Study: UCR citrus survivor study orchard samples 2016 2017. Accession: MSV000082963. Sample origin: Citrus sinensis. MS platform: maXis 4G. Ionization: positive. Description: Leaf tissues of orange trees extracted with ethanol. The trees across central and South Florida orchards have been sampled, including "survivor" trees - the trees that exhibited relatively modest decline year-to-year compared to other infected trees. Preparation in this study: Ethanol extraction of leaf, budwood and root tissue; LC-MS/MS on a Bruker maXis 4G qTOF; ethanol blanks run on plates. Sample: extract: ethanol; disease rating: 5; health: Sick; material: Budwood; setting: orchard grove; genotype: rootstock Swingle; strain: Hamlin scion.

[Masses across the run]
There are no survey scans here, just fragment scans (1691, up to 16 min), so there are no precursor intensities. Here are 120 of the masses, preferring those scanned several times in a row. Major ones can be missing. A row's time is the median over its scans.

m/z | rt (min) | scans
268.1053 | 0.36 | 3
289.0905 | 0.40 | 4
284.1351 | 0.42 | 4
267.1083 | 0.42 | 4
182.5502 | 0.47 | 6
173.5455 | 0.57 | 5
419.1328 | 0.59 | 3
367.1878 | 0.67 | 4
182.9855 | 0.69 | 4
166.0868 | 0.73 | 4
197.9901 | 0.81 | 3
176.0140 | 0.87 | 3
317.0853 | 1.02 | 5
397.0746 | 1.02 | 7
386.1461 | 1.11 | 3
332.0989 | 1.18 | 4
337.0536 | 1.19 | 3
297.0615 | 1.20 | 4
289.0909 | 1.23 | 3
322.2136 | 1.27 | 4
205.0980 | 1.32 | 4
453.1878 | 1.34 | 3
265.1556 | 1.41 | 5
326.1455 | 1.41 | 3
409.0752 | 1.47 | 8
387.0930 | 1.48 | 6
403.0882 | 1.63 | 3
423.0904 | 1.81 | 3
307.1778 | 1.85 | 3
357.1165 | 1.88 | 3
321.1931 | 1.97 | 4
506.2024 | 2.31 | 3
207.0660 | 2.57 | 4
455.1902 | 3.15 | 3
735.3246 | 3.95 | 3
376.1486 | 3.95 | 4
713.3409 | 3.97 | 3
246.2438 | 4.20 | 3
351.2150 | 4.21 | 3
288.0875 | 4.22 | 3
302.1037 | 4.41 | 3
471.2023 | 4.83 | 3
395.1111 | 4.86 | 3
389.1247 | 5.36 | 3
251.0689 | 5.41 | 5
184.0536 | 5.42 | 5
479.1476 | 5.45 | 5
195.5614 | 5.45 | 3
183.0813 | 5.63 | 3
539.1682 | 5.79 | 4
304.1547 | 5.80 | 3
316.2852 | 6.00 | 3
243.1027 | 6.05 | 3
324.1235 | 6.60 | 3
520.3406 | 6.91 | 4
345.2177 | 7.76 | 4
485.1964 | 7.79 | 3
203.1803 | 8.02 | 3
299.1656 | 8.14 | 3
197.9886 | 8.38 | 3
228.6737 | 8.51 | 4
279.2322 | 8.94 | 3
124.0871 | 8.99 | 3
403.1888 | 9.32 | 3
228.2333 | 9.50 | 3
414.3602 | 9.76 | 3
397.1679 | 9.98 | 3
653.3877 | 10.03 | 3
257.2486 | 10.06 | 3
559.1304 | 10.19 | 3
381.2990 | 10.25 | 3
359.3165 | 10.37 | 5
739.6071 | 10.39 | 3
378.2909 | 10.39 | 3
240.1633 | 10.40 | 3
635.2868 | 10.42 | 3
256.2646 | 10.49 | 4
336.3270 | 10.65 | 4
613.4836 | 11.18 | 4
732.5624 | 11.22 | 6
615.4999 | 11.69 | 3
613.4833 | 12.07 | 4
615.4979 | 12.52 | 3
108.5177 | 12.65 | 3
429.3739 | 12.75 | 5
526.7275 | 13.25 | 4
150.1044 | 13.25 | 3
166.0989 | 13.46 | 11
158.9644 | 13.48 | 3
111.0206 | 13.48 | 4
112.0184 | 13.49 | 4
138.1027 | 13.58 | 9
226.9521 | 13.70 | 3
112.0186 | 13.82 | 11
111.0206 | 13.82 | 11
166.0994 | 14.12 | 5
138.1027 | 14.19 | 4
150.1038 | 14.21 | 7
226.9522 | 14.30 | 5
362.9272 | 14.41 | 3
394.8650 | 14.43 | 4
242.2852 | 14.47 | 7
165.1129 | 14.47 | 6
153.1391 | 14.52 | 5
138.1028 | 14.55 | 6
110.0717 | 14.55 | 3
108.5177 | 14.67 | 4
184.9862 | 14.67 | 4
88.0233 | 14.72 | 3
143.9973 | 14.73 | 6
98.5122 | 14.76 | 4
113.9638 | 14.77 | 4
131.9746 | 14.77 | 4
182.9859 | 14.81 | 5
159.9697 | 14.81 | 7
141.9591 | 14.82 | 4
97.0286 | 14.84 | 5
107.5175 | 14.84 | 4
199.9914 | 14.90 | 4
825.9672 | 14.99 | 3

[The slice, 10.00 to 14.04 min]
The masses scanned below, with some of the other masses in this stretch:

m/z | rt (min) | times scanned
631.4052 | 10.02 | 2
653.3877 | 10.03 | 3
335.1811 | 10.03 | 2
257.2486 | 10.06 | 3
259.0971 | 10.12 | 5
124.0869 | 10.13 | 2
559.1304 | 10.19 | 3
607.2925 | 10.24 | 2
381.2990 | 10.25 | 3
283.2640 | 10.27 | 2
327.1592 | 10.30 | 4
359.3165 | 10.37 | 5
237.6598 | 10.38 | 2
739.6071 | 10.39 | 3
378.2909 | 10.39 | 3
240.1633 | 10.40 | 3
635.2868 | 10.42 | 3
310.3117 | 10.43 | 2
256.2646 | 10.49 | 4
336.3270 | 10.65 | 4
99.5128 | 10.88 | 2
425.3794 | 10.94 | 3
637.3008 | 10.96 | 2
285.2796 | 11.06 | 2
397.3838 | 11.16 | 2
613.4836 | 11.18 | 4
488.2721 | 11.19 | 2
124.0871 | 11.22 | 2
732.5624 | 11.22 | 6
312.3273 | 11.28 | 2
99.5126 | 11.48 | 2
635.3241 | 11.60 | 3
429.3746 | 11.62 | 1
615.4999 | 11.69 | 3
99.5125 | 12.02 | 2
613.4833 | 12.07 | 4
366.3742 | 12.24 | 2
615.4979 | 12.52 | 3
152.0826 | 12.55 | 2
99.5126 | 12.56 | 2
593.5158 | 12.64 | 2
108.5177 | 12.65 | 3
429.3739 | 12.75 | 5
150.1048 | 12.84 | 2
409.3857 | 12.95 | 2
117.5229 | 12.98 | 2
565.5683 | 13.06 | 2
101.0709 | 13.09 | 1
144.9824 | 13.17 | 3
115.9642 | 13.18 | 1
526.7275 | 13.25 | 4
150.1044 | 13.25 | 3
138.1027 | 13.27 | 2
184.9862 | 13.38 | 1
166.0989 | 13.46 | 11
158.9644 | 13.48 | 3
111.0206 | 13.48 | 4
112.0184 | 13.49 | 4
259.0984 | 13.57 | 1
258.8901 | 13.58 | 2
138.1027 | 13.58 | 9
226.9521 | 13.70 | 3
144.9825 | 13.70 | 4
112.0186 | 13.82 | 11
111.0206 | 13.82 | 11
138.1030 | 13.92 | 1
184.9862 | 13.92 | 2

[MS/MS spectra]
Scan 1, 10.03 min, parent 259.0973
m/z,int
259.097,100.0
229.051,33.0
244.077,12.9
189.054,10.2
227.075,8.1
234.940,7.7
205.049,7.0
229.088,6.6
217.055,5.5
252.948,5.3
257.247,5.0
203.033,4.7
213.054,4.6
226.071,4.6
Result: Composition C15H15O4+; not identified further.

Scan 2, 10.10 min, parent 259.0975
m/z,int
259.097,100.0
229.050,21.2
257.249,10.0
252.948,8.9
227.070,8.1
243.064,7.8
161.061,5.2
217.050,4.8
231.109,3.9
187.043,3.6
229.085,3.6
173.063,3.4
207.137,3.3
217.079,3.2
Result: Ion C15H15O4+, likely [M+H]+ of C15H14O4; structure open. Confidence 0.80. Class: Coumarins and derivatives.
Candidates for C15H14O4 [M+H]+, with the chance of each: Alloxanthoxyletin, COc1cc2oc(=O)ccc2c2c1C=CC(C)(C)O2 (0.14) | 4-methoxy-8,8-dimethylpyrano[2,3-f]chromen-2-one, COc1cc(=O)oc2c3c(ccc12)OC(C)(C)C=C3 (0.10) | Xanthoxyletin, COc1c2c(cc3oc(=O)ccc13)OC(C)(C)C=C2 (0.10) | Luvangetin, COc1c2c(cc3ccc(=O)oc13)C=CC(C)(C)O2 (0.05) | 5-Methoxyseselin, COc1cc2c(c3oc(=O)ccc13)C=CC(C)(C)O2 (0.04) | something else (0.57)
Peak formulas, by exact mass: 161.061: C10H9O2+ (loss of C5H6O2) | 217.050: C12H9O4+ (loss of C3H6) | 227.070: C14H11O3+ (loss of CH4O) | 229.050: C13H9O4+ (loss of C2H6) | 229.085: C14H13O3+ (loss of CH2O) | 243.064: C14H11O4+ (loss of CH4) | 259.097: precursor

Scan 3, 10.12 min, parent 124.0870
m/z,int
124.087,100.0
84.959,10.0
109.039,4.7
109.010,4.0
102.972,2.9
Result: Ion formula probably C6H10N3+.

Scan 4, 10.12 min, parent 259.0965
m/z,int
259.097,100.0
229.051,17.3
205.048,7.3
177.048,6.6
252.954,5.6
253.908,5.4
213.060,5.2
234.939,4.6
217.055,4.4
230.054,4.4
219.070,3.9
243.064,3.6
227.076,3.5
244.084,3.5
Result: Ion formula probably C15H15O4+.

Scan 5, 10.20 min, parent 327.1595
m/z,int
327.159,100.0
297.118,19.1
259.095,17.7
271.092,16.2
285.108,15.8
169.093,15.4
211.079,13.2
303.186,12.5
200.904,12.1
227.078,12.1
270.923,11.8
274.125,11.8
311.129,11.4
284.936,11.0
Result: Composition C20H23O4+; not identified further. A better scan would help confirm this. Much of the strong signal is not assigned to this ion.

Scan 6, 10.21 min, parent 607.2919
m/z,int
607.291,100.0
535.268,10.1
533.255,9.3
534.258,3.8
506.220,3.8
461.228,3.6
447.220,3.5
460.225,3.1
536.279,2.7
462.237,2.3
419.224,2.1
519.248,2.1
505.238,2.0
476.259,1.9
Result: Ion C36H39N4O5+, likely [M+H]+ of C36H38N4O5; structure open. A better scan would help confirm this. Confidence 0.75.
Peak formulas, by exact mass: 461.228: C31H29N2O2+ | 462.237: C27H32N3O4+ | 533.255: C33H33N4O3+ (loss of C3H6O2) | 535.268: C33H35N4O3+ (loss of C3H4O2) | 536.279: C35H38NO4+ (loss of CHN3O) | 607.291: precursor

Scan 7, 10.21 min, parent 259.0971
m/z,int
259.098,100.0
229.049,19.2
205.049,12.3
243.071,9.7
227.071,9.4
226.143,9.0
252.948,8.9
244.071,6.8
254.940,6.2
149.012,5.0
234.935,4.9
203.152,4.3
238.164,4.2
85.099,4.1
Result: Ion formula probably C15H15O4+.

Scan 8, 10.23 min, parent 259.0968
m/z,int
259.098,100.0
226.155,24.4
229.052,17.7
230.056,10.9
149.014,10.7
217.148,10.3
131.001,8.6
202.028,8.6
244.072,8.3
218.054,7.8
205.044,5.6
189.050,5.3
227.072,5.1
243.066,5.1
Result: Ion formula probably C15H15O4+.

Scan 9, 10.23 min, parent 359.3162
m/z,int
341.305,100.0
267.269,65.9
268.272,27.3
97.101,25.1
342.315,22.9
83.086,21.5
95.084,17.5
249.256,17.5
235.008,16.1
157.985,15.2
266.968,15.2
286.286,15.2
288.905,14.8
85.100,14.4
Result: A weak lead: MG 18:0, C21H42O4, [M+H]+. Confidence 0.58.
Peak formulas, by exact mass: 83.086: C6H11+ | 85.100: C6H13+ | 97.101: C7H13+ | 267.269: C18H35O+ (loss of C3H8O3) | 341.305: C21H41O3+ (loss of H2O)

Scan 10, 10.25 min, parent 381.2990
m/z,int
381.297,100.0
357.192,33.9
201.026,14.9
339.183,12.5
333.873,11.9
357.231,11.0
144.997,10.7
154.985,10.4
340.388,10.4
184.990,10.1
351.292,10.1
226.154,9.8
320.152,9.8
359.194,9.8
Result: Neutral losses: CH2O to 351.292. No confident formula. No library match.

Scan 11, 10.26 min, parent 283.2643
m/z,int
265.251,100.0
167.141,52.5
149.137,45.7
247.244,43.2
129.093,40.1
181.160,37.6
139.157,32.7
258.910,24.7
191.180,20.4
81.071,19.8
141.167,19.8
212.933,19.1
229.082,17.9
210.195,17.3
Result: Ion formula probably C18H35O2+. Much of the strong signal is not assigned to this ion.

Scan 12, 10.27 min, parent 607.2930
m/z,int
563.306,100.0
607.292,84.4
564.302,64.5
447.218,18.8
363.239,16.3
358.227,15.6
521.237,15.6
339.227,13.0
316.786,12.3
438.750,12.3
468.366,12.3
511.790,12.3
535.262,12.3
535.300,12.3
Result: Ion C36H39N4O5+, likely [M+H]+ of C36H38N4O5; structure open. Confidence 0.76. Class: Tetrapyrroles and derivatives. A better scan would help confirm this.
Peak formulas, by exact mass: 358.227: C24H28N3+ | 535.262: C34H35N2O4+ (loss of C2H4N2O) | 535.300: C35H39N2O3+ (loss of CN2O2) | 563.306: C35H39N4O3+ (loss of CO2) | 607.292: precursor

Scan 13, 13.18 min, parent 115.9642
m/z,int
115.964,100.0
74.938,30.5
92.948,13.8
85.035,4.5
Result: Reads as inorganic or metal-containing ion. A better scan would help confirm this. Confidence 0.78.

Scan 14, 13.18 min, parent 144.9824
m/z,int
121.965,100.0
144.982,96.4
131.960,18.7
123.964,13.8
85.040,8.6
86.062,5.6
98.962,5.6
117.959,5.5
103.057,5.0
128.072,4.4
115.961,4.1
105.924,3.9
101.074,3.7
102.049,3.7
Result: Reads as inorganic or metal-containing ion. A better scan would help confirm this. Confidence 0.78.

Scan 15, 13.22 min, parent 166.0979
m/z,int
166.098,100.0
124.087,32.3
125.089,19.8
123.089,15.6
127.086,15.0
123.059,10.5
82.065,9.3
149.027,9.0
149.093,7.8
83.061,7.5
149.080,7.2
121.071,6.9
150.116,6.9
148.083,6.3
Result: Composition C8H12N3O+; not identified further. A better scan would help confirm this.

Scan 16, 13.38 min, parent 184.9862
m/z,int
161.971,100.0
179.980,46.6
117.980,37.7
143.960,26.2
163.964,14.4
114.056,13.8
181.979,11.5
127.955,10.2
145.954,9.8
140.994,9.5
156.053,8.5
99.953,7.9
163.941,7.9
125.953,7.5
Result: Reads as inorganic or metal-containing ion. Confidence 0.80.

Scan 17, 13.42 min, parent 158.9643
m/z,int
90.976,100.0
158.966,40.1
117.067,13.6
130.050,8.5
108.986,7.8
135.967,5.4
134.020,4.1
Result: Reads as salt cluster ion. Confidence 0.80.

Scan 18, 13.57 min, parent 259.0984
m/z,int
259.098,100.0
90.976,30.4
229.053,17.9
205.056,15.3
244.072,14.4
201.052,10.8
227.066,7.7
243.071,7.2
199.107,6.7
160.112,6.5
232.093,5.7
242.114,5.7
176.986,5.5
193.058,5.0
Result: Ion formula probably C15H15O4+. A better scan would help confirm this.

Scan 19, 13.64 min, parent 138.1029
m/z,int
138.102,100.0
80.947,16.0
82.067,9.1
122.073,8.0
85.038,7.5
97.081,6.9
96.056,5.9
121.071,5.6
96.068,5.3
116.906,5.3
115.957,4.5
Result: Ion C7H12N3+, likely [M+H]+ of C7H11N3; structure open.

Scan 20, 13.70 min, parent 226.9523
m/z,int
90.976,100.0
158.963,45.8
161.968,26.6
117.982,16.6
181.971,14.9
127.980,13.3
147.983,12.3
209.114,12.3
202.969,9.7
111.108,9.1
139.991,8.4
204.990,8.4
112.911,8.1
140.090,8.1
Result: Reads as salt cluster ion. A better scan would help confirm this. Confidence 0.78.

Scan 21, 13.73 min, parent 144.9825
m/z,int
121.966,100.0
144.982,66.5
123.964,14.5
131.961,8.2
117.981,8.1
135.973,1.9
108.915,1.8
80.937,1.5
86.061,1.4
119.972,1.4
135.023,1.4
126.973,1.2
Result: Reads as inorganic or metal-containing ion. Confidence 0.80.

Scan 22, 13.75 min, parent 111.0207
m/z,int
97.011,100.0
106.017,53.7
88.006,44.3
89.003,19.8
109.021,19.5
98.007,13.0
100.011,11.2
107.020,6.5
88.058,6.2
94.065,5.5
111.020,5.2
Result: Ion formula probably C2H8O3P+. A better scan would help confirm this. Much of the strong signal is not assigned to this ion.

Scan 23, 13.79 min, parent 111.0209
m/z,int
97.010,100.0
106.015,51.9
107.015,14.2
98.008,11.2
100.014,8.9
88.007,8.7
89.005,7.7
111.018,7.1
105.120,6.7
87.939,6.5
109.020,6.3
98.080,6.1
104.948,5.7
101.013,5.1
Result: Ion formula probably C2H8O3P+. A better scan would help confirm this. Much of the strong signal is not assigned to this ion.

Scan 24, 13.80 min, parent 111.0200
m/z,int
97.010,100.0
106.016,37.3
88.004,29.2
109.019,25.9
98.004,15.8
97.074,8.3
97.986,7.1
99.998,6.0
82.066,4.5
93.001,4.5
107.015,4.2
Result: Ion formula probably C2H8O3P+. A better scan would help confirm this. Much of the strong signal is not assigned to this ion.

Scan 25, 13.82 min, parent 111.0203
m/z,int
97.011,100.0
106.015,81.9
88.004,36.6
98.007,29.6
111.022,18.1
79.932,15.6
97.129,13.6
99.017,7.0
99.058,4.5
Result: Ion formula probably C2H8O3P+. A better scan would help confirm this.

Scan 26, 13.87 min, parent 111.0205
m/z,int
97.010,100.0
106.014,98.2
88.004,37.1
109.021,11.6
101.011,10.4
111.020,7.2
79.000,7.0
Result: Ion formula probably C2H8O3P+. A better scan would help confirm this. Much of the strong signal is not assigned to this ion.

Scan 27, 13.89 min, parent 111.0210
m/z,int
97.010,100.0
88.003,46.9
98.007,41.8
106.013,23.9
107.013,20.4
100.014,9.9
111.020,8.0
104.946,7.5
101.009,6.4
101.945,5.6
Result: Ion formula probably C2H8O3P+. A better scan would help confirm this. Much of the strong signal is not assigned to this ion.

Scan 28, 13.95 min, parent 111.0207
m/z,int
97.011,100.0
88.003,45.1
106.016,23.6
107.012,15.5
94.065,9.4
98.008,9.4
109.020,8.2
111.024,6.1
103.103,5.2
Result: Ion formula probably C2H8O3P+. A better scan would help confirm this. Much of the strong signal is not assigned to this ion.

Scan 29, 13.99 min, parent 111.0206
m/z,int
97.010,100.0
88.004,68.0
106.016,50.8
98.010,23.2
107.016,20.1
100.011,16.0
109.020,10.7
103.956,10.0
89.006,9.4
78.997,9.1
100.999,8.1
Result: Ion formula probably C2H8O3P+. A better scan would help confirm this. Much of the strong signal is not assigned to this ion.

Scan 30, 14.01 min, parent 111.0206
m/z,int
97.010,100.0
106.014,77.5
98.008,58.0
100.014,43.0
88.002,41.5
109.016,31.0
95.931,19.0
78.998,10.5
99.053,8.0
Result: Ion formula probably C2H8O3P+. A better scan would help confirm this.

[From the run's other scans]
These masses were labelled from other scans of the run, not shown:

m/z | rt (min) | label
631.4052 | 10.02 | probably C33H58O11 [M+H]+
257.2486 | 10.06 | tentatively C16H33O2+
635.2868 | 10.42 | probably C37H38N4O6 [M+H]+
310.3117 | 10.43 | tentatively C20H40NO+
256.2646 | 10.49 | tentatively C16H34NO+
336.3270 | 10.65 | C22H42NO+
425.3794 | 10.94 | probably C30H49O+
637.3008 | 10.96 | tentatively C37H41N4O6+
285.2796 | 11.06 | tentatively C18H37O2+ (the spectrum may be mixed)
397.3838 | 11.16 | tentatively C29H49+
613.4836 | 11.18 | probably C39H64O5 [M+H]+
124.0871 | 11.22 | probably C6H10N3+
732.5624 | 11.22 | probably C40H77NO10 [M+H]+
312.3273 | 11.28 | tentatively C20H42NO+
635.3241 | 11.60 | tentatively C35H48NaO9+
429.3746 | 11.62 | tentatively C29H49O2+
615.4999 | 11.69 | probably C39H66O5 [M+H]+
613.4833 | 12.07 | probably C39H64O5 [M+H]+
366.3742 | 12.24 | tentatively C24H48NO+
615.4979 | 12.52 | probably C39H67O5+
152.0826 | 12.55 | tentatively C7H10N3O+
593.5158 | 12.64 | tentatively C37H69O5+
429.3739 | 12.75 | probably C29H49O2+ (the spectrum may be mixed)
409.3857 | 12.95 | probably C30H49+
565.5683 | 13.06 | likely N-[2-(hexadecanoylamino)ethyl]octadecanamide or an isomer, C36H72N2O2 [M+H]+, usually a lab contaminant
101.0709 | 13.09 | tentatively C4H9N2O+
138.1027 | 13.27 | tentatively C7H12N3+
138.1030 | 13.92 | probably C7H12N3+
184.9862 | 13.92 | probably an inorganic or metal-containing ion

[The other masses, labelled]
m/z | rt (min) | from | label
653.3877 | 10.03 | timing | probably [M+Na]+ of the molecule that gives 631.4052 (C33H58O11)
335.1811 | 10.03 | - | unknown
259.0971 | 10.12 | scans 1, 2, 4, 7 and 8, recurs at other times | probably C15H14O4 [M+H]+ (perhaps background, or a peak's tail)
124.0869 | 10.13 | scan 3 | tentatively C6H10N3+
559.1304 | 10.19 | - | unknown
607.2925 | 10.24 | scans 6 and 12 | probably C36H38N4O5 [M+H]+
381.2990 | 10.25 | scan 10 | unknown
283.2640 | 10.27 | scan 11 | tentatively C18H35O2+ (the spectrum may be mixed)
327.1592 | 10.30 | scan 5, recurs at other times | probably C20H23O4+ (the spectrum may be mixed) (perhaps background, or a peak's tail)
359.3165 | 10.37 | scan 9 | tentatively MG 18:0, C21H42O4 [M+H]+
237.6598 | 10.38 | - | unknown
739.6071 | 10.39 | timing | probably [2M+Na]+ of the molecule that gives 359.3165 (tentatively MG 18:0)
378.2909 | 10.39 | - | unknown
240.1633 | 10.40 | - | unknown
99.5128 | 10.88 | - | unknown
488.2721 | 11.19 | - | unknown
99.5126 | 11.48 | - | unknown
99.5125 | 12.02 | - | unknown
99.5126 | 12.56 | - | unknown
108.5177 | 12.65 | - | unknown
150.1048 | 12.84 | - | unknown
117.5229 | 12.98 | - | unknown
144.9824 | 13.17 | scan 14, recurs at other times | probably an inorganic or metal-containing ion (perhaps background, or a peak's tail)
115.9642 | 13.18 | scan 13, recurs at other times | probably an inorganic or metal-containing ion (perhaps background, or a peak's tail)
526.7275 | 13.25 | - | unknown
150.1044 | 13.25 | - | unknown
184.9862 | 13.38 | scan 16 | probably an inorganic or metal-containing ion
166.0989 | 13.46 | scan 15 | probably C8H12N3O+
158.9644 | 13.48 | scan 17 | probably a salt cluster ion
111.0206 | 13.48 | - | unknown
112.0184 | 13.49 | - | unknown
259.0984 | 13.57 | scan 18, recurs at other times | tentatively C15H15O4+ (perhaps background, or a peak's tail)
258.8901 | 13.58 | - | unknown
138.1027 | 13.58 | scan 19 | probably C7H11N3 [M+H]+
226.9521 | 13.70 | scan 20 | probably a salt cluster ion
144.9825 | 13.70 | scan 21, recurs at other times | probably an inorganic or metal-containing ion (perhaps background, or a peak's tail)
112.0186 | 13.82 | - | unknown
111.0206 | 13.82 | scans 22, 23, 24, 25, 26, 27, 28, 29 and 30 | tentatively C2H8O3P+ (the spectrum may be mixed)

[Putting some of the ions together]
- At 10.02 min, 2 masses probably come from one molecule, C33H58O11: 631.4052 [M+H]+ and 653.3877 [M+Na]+.
- At 10.37 min, 2 masses probably come from one molecule, tentatively MG 18:0 (C21H42O4): 359.3165 [M+H]+ and 739.6071 [2M+Na]+.